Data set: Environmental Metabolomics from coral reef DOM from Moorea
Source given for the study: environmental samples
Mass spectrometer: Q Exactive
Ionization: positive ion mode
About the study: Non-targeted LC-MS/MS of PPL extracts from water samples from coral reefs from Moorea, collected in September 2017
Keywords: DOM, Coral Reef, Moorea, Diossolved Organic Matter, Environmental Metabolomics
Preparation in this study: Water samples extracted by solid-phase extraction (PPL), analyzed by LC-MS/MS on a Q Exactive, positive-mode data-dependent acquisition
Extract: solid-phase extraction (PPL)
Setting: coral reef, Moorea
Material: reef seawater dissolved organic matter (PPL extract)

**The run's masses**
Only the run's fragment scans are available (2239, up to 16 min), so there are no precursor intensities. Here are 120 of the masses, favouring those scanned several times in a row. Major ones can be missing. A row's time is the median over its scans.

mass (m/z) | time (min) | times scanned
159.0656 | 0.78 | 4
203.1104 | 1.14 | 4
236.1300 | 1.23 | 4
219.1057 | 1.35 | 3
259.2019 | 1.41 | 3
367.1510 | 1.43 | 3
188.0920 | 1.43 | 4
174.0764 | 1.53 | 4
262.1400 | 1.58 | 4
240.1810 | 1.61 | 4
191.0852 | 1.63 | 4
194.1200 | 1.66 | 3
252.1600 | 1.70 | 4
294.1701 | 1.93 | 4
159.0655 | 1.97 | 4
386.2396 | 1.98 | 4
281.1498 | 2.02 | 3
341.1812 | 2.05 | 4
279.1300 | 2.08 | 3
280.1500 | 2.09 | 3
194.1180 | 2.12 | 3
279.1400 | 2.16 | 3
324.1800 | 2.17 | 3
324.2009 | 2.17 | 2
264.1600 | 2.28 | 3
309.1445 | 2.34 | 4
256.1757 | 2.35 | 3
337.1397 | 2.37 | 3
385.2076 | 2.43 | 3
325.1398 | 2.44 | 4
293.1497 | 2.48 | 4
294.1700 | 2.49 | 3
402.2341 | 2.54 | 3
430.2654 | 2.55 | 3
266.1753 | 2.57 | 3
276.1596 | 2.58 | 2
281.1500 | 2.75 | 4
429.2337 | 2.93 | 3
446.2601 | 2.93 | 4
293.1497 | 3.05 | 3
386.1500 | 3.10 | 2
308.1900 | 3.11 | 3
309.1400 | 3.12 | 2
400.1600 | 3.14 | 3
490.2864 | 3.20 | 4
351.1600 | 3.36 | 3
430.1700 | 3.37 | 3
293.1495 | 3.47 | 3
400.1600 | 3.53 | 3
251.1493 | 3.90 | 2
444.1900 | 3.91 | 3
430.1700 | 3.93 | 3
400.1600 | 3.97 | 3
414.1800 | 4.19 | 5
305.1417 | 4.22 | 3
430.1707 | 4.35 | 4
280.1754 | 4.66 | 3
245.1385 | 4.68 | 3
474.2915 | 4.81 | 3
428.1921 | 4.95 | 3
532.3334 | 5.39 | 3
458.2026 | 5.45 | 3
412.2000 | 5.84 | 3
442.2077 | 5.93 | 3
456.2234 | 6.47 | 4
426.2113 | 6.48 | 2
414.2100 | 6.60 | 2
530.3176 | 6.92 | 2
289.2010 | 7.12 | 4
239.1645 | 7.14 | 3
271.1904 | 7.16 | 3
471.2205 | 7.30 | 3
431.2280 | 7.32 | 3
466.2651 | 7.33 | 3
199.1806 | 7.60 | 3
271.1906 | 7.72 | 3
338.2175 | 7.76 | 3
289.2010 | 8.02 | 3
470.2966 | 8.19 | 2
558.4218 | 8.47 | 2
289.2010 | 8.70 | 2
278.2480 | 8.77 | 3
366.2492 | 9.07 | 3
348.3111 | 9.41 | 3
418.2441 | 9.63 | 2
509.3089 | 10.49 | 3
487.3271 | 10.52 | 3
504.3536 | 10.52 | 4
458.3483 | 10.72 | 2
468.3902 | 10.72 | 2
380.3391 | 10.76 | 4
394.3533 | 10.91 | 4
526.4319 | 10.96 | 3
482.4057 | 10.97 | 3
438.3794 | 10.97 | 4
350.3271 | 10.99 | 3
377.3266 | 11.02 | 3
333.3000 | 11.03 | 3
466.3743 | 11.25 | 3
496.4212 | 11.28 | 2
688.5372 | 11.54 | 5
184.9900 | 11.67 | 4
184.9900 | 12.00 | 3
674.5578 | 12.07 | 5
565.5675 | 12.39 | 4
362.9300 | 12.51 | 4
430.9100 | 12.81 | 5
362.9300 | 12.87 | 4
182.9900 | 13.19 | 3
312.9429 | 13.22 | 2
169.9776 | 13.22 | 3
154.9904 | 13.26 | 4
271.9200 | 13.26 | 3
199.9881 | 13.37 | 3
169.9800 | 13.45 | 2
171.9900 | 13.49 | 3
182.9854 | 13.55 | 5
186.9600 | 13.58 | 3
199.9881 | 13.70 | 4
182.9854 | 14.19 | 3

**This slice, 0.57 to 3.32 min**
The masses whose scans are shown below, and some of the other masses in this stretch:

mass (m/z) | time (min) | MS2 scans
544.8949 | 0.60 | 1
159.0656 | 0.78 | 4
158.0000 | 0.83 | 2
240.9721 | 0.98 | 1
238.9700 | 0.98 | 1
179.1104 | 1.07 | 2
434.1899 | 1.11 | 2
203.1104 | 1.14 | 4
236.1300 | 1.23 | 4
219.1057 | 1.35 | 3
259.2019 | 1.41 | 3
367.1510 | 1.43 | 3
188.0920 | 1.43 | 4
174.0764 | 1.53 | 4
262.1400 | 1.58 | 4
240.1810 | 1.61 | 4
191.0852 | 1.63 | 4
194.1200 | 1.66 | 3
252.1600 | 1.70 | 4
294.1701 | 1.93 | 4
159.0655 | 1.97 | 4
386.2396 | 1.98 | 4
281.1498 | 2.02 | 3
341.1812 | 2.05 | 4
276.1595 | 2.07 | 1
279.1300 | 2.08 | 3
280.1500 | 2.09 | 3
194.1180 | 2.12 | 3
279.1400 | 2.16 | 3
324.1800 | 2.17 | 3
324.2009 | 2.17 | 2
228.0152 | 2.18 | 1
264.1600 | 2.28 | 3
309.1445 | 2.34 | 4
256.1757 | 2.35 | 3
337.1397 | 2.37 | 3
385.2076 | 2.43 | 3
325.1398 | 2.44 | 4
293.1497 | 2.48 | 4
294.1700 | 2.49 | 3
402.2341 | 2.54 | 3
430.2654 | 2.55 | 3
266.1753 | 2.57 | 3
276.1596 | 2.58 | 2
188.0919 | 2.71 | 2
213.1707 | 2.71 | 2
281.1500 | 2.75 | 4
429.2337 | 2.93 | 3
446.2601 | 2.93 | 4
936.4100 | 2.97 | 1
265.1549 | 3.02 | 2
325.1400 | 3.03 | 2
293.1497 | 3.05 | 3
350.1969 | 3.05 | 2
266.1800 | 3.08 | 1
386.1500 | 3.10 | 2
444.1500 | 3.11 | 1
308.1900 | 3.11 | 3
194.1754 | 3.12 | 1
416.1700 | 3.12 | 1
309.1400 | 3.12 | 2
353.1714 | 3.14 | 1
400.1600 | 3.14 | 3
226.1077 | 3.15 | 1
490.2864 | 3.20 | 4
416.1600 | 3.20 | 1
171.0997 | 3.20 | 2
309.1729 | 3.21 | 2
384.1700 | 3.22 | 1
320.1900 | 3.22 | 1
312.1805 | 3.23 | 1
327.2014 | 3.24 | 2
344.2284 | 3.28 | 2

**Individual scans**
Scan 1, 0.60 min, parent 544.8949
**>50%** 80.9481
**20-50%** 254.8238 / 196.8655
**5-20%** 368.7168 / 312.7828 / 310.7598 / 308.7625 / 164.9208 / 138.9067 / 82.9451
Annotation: Reads as inorganic or metal-containing ion.

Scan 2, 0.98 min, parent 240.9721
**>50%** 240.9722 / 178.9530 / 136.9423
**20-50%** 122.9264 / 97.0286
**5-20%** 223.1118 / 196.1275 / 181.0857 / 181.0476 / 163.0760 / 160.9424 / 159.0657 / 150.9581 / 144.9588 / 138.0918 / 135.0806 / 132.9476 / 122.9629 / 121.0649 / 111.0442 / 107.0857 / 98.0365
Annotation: No formula scored well. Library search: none.

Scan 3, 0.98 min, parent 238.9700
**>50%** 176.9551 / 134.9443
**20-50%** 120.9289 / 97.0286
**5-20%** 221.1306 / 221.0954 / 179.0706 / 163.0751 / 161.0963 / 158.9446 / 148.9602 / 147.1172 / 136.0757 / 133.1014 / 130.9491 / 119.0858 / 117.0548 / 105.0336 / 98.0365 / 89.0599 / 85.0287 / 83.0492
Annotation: Ranked ion formulas (unconfirmed): C10H8BrO2+, score 0.48. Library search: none.

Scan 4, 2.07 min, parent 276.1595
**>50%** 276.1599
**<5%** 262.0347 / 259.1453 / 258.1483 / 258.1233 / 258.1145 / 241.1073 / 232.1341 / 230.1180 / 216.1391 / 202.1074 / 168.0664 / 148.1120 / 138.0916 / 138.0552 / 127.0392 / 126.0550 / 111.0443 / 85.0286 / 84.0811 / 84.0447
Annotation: Best ion formula, uncertain: C16H22NO3+.
Annotated peaks:
- 276.1599: C16H22NO3+ (precursor)
- 258.1483: C16H20NO2+ loss of H2O
- 232.1341: C14H18NO2+ loss of C2H4O
- 230.1180: C14H16NO2+ loss of C2H6O
- 216.1391: C14H18NO+ loss of C2H4O2
- 168.0664: C8H10NO3+
- 148.1120: C10H14N+
- 138.0916: C8H12NO+
- 138.0552: C7H8NO2+
- 127.0392: C6H7O3+
- 126.0550: C6H8NO2+
- 111.0443: C6H7O2+
- 85.0286: C4H5O2+
- 84.0811: C5H10N+
- 84.0447: C4H6NO+

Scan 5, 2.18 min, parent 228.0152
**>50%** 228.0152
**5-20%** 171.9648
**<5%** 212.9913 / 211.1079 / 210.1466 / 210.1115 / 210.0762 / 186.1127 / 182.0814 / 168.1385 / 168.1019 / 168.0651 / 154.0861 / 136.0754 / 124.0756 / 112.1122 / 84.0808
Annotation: No formula scored well. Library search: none.

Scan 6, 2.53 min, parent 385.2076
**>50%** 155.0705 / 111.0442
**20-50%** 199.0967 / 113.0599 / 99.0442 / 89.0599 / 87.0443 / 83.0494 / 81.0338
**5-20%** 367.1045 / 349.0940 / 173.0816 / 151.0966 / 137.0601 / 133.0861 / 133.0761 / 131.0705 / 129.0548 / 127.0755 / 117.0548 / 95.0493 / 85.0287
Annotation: Ion C16H33O10+, likely [M+H]+ of C16H32O10; structure open. This scan alone may not settle the call.
Annotated peaks:
- 199.0967: C10H15O4+
- 173.0816: C8H13O4+
- 155.0705: C8H11O3+
- 151.0966: C6H15O4+
- 137.0601: C8H9O2+
- 133.0861: C6H13O3+
- 131.0705: C6H11O3+
- 129.0548: C6H9O3+
- 127.0755: C7H11O2+
- 117.0548: C5H9O3+
- 113.0599: C6H9O2+
- 111.0442: C6H7O2+
- 99.0442: C5H7O2+
- 95.0493: C6H7O+
- 89.0599: C4H9O2+
- 87.0443: C4H7O2+
- 85.0287: C4H5O2+
- 83.0494: C5H7O+
- 81.0338: C5H5O+

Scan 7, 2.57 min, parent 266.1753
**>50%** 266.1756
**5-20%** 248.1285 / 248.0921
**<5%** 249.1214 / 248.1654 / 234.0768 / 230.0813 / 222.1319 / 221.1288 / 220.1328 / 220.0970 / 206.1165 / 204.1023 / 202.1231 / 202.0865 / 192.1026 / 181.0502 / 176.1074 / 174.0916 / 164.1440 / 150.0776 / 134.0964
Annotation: Best ion formula, uncertain: C15H24NO3+.

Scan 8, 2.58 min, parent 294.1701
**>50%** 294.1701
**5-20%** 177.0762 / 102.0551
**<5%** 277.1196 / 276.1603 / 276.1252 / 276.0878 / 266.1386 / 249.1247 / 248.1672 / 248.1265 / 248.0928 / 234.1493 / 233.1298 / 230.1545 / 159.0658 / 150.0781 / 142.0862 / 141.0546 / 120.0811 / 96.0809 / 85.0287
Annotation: Composition C16H24NO4+; not identified further. This scan alone may not settle the call.
Annotated peaks:
- 294.1701: C16H24NO4+ (precursor)
- 276.1603: C16H22NO3+ loss of H2O
- 266.1386: C14H20NO4+ loss of C2H4
- 234.1493: C14H20NO2+ loss of C2H4O2
- 230.1545: C15H20NO+ loss of CH2O2 + H2O
- 159.0658: C7H11O4+
- 142.0862: C7H12NO2+
- 141.0546: C7H9O3+
- 120.0811: C8H10N+
- 102.0551: C4H8NO2+
- 96.0809: C6H10N+
- 85.0287: C4H5O2+

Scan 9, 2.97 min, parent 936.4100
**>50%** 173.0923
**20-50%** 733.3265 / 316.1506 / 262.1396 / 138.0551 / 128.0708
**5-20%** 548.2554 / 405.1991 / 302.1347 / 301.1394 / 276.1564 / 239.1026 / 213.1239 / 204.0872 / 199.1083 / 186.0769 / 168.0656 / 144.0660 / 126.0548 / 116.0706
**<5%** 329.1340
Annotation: Low-mass fragments fit 173.0923 C7H13N2O3+, 168.0656 C8H10NO3+, 144.0660 C6H10NO3+, 138.0551 C7H8NO2+, 128.0708 C6H10NO2+, 126.0548 C6H8NO2+, 116.0706 C5H10NO2+. No formula scored well. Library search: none.

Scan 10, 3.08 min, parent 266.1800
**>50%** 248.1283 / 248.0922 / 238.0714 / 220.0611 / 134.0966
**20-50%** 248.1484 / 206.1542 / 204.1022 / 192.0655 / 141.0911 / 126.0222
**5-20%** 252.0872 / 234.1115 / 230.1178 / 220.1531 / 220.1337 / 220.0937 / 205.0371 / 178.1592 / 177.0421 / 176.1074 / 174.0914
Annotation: No formula scored well. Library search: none.

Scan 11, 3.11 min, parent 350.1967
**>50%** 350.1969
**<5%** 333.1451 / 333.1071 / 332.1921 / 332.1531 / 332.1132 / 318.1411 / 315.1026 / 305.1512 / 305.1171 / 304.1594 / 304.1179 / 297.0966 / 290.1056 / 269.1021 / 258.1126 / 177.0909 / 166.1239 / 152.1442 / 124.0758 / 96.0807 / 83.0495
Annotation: Best ion formula, uncertain: C19H28NO5+. This scan alone may not settle the call.

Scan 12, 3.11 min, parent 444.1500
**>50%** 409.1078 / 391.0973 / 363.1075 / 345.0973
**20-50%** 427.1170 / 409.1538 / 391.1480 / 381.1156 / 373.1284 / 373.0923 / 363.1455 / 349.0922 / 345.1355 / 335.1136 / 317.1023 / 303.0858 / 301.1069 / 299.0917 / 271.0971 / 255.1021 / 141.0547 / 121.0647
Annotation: Composition C19H26NO11+; not identified further.
Annotated peaks:
- 391.1480: C16H25NO10+•
- 373.0923: C19H17O8+
- 363.1075: C18H19O8+
- 349.0922: C17H17O8+
- 345.0973: C18H17O7+
- 335.1136: C17H19O7+
- 317.1023: C17H17O6+
- 303.0858: C16H15O6+
- 301.1069: C17H17O5+
- 299.0917: C17H15O5+
- 271.0971: C16H15O4+
- 255.1021: C16H15O3+
- 141.0547: C7H9O3+
- 121.0647: C8H9O+

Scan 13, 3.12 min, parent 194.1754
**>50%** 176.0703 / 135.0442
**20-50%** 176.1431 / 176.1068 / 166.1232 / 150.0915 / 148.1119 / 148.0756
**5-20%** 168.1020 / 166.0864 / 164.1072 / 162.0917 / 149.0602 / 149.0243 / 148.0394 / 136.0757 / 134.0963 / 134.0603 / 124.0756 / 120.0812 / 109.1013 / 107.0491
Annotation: No formula scored well. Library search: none.

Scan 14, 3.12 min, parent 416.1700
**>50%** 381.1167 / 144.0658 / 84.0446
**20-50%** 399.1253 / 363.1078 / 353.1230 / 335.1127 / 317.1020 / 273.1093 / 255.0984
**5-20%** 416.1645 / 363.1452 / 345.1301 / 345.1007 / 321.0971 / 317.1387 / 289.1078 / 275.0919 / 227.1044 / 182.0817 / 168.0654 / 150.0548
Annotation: Low-mass fragments fit 168.0654 C8H10NO3+, 150.0548 C8H8NO2+, 144.0658 C6H10NO3+, 84.0446 C4H6NO+. Possible markers: 84.0446 (glutamate or glutamine fragment). No formula scored well. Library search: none.

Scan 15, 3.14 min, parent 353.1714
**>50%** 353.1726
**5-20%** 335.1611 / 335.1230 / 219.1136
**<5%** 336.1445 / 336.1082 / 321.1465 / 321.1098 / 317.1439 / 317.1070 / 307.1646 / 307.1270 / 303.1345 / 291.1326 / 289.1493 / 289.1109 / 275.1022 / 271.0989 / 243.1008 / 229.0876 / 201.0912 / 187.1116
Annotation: Mass differences fit NH3 to 336.1445, H2O to 335.1611. No formula scored well. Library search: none.

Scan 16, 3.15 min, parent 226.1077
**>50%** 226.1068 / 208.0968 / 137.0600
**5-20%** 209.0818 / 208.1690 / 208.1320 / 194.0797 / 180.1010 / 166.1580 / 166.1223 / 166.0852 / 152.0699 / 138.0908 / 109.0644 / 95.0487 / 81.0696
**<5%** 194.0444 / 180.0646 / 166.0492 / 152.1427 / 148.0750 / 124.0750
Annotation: Ion C11H16NO4+, likely [M+H]+ of C11H15NO4; structure open.
Annotated peaks:
- 226.1068: C11H16NO4+ (precursor)
- 209.0818: C11H13O4+ loss of NH3
- 208.0968: C11H14NO3+ loss of H2O
- 166.0492: C8H8NO3+ loss of C3H8O
- 152.0699: C8H10NO2+ loss of C3H6O2
- 148.0750: C9H10NO+ loss of C2H6O3
- 138.0908: C8H12NO+ loss of C3H4O3
- 137.0600: C8H9O2+ loss of C3H7NO2
- 124.0750: C7H10NO+
- 109.0644: C7H9O+
- 95.0487: C6H7O+
- 81.0696: C6H9+

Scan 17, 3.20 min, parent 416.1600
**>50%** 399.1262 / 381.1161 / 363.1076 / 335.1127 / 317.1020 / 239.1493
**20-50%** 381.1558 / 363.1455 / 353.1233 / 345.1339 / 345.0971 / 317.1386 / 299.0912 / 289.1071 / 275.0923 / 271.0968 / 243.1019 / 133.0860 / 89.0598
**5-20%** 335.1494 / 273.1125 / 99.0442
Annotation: Low-mass fragments fit 133.0860 C6H13O3+, 99.0442 C5H7O2+, 89.0598 C4H9O2+. Possible markers: 133.0860 (polyethylene glycol unit), 89.0598 (polyethylene glycol unit). No formula scored well. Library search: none.

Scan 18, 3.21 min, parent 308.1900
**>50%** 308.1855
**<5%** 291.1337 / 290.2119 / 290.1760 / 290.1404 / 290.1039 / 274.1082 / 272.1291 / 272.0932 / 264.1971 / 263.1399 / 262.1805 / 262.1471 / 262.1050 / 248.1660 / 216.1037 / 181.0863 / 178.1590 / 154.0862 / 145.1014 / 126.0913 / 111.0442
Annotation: Mass differences fit C2H6O to 262.1471. Low-mass fragments fit 145.1014 C11H13+. No formula scored well. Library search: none.

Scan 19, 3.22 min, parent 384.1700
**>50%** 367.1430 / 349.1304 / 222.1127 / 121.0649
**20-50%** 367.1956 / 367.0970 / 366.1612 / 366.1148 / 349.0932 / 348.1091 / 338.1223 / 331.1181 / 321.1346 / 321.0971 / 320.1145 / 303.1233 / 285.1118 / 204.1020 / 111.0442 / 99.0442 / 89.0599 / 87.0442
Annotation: Mass differences fit NH3 to 367.1430. Low-mass fragments fit 121.0649 C8H9O+, 111.0442 C6H7O2+, 99.0442 C5H7O2+, 89.0599 C4H9O2+, 87.0442 C4H7O2+. Possible markers: 89.0599 (polyethylene glycol unit). No formula scored well. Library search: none.

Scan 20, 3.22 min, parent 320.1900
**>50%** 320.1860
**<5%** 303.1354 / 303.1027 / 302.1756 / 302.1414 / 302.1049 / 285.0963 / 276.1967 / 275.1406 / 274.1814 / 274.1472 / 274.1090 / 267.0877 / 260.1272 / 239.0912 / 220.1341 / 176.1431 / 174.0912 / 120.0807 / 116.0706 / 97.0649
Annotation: Mass differences fit C2H6O to 274.1472. Low-mass fragments fit 120.0807 C8H10N+, 116.0706 C5H10NO2+, 97.0649 C6H9O+. Possible markers: 120.0807 (phenylalanine immonium). No formula scored well. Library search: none.

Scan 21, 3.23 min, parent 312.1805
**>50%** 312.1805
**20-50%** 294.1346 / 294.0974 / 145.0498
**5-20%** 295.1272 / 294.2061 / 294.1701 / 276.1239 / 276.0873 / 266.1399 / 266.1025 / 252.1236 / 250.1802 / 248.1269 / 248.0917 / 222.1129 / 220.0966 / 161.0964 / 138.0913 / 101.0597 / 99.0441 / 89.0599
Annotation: Best ion formula, uncertain: C16H26NO5+.
Annotated peaks:
- 312.1805: C16H26NO5+ (precursor)
- 294.1701: C16H24NO4+ loss of H2O
- 266.1399: C14H20NO4+ loss of C2H6O
- 252.1236: C13H18NO4+ loss of C3H8O
- 250.1802: C15H24NO2+ loss of CH2O3
- 222.1129: C12H16NO3+ loss of C4H10O2
- 161.0964: C11H13O+
- 145.0498: C6H9O4+
- 138.0913: C8H12NO+
- 101.0597: C5H9O2+
- 99.0441: C5H7O2+
- 89.0599: C4H9O2+

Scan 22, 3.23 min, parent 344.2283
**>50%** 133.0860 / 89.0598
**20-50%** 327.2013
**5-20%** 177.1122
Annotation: [M+NH4]+ of C14H30O8: heptaethylene glycol, OCCOCCOCCOCCOCCOCCOCCO.
Chance of each structure for C14H30O8 [M+NH4]+:
- 96% heptaethylene glycol, OCCOCCOCCOCCOCCOCCOCCO
- 4% something else
Annotated peaks:
- 327.2013: C14H31O8+ loss of NH3
- 177.1122: C8H17O4+ (*CCOCCOCCOCCO)
- 133.0860: C6H13O3+ (*CCOCCOCCO)
- 89.0598: C4H9O2+ (*CCOCCO)

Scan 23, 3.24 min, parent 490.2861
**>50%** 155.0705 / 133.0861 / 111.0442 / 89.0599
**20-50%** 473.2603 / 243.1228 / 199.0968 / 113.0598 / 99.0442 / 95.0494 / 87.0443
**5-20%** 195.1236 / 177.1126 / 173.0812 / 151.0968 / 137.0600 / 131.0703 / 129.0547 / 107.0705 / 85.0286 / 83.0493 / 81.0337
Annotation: Ion C20H44NO12+, likely [M+NH4]+ of C20H40O12; structure open.
Annotated peaks:
- 473.2603: C20H41O12+ loss of NH3
- 243.1228: C12H19O5+
- 199.0968: C10H15O4+
- 195.1236: C8H19O5+
- 177.1126: C8H17O4+
- 173.0812: C8H13O4+
- 155.0705: C8H11O3+
- 151.0968: C6H15O4+
- 137.0600: C8H9O2+
- 133.0861: C6H13O3+
- 131.0703: C6H11O3+
- 129.0547: C6H9O3+
- 113.0598: C6H9O2+
- 111.0442: C6H7O2+
- 107.0705: C4H11O3+
- 99.0442: C5H7O2+
- 95.0494: C6H7O+
- 89.0599: C4H9O2+
- 87.0443: C4H7O2+
- 85.0286: C4H5O2+
- 83.0493: C5H7O+
- 81.0337: C5H5O+

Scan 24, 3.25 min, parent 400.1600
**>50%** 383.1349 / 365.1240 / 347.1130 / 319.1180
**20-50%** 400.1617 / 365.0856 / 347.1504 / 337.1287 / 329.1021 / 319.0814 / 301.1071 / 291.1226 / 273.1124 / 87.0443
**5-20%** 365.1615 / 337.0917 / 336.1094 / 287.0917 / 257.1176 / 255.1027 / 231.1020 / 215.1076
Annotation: Ion C18H26NO9+, likely [M+NH4]+ of C18H22O9; structure open.
Annotated peaks:
- 400.1617: C18H26NO9+ (precursor)
- 383.1349: C18H23O9+ loss of NH3
- 365.1240: C18H21O8+ loss of H2O + NH3
- 347.1130: C18H19O7+ loss of 2 H2O + NH3
- 337.1287: C17H21O7+ loss of CH5NO2
- 337.0917: C16H17O8+
- 329.1021: C18H17O6+
- 319.1180: C17H19O6+
- 319.0814: C16H15O7+
- 301.1071: C17H17O5+
- 291.1226: C16H19O5+
- 287.0917: C16H15O5+
- 273.1124: C16H17O4+
- 257.1176: C16H17O3+
- 255.1027: C16H15O3+
- 231.1020: C14H15O3+
- 215.1076: C14H15O2+
- 87.0443: C4H7O2+

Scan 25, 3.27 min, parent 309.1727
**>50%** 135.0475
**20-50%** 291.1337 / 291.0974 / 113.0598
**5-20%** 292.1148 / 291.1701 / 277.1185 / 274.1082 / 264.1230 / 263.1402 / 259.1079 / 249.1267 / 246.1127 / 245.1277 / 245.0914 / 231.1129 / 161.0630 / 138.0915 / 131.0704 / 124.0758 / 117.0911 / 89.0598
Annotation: Low-mass fragments fit 138.0915 C8H12NO+, 131.0704 C6H11O3+, 124.0758 C7H10NO+, 117.0911 C6H13O2+, 89.0598 C4H9O2+. No formula scored well. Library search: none.

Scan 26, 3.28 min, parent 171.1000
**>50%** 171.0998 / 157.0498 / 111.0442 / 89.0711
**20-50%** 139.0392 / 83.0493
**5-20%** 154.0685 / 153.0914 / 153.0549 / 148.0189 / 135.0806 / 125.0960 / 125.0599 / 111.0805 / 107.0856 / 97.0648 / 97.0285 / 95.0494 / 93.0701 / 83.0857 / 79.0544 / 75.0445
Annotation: Low-mass fragments fit 153.0914 C9H13O2+, 125.0960 C8H13O+, 125.0599 C7H9O2+, 111.0805 C7H11O+, 111.0442 C6H7O2+, 107.0856 C8H11+, 97.0648 C6H9O+, 97.0285 C5H5O2+, 95.0494 C6H7O+, 93.0701 C7H9+, 83.0857 C6H11+, 83.0493 C5H7O+, 79.0544 C6H7+, 75.0445 C3H7O2+. No formula scored well. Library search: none.

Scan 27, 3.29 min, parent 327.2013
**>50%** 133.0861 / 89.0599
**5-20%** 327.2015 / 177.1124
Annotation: Appears at about the same time as scan 22, and the two masses fit one molecule, C14H30O8, as [M+NH4]+ there and [M+H]+ here. The ion is then C14H31O8+.
Annotated peaks:
- 327.2015: C14H31O8+ (precursor)
- 177.1124: C8H17O4+
- 133.0861: C6H13O3+
- 89.0599: C4H9O2+

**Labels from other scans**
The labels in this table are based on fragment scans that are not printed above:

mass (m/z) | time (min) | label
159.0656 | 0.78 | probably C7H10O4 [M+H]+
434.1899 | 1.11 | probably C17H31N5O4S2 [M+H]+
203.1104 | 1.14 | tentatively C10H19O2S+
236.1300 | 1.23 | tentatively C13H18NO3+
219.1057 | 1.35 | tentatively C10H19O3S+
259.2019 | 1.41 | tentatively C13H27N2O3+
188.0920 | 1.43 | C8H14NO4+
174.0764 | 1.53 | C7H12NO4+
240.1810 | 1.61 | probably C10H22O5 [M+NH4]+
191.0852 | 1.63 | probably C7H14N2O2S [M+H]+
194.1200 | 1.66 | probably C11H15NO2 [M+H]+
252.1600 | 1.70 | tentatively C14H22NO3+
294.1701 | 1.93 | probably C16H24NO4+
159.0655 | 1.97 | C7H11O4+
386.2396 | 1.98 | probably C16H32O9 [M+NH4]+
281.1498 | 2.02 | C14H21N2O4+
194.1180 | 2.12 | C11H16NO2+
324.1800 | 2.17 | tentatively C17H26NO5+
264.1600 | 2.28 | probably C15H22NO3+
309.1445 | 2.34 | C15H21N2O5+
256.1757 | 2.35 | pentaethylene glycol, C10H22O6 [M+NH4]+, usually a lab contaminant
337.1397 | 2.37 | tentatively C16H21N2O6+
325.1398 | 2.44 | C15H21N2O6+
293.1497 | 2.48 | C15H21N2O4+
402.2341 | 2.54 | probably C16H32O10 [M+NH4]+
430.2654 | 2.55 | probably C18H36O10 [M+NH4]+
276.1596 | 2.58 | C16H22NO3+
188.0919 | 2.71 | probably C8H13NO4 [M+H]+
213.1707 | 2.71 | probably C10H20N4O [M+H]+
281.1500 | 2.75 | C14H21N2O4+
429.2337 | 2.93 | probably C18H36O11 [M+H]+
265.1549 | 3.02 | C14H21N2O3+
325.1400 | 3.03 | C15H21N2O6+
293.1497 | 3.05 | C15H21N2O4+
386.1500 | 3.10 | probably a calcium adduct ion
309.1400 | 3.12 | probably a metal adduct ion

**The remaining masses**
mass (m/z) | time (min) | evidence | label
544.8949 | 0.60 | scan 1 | probably an inorganic or metal-containing ion
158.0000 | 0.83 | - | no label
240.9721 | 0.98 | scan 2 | no label
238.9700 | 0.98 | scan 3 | no label
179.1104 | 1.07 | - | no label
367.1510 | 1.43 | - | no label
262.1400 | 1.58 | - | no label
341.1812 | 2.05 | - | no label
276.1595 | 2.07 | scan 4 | tentatively C16H22NO3+
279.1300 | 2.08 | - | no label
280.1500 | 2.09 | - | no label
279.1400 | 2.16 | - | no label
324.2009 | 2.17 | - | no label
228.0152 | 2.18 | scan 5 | no label
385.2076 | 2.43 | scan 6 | probably C16H32O10 [M+H]+
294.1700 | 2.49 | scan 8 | probably C16H24NO4+
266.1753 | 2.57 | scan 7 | tentatively C15H24NO3+
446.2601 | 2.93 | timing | probably [M+NH4]+ of the molecule that gives 429.2337 (C18H36O11)
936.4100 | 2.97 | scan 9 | no label
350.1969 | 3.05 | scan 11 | tentatively C19H28NO5+
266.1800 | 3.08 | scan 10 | no label
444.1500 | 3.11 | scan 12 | C19H26NO11+
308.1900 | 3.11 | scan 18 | no label
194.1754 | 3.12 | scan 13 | no label
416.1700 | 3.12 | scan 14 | no label
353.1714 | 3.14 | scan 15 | no label
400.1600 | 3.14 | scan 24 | probably C18H22O9 [M+NH4]+
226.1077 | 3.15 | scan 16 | probably C11H15NO4 [M+H]+
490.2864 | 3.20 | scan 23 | probably C20H40O12 [M+NH4]+
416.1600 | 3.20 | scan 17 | no label
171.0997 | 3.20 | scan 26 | no label
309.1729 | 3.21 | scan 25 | no label
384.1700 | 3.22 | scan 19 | no label
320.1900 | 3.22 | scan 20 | no label
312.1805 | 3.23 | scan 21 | tentatively C16H26NO5+
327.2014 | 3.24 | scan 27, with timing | probably [M+H]+ of the molecule that gives 344.2284 (heptaethylene glycol), usually a lab contaminant
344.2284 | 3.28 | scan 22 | heptaethylene glycol, C14H30O8 [M+NH4]+, usually a lab contaminant

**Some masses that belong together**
- At 2.93 min, 2 masses probably come from one molecule, C18H36O11: 429.2337 [M+H]+ and 446.2601 [M+NH4]+.
- At 3.28 min, 2 masses probably come from one molecule, heptaethylene glycol (C14H30O8), usually a lab contaminant: 344.2284 [M+NH4]+ and 327.2014 [M+H]+.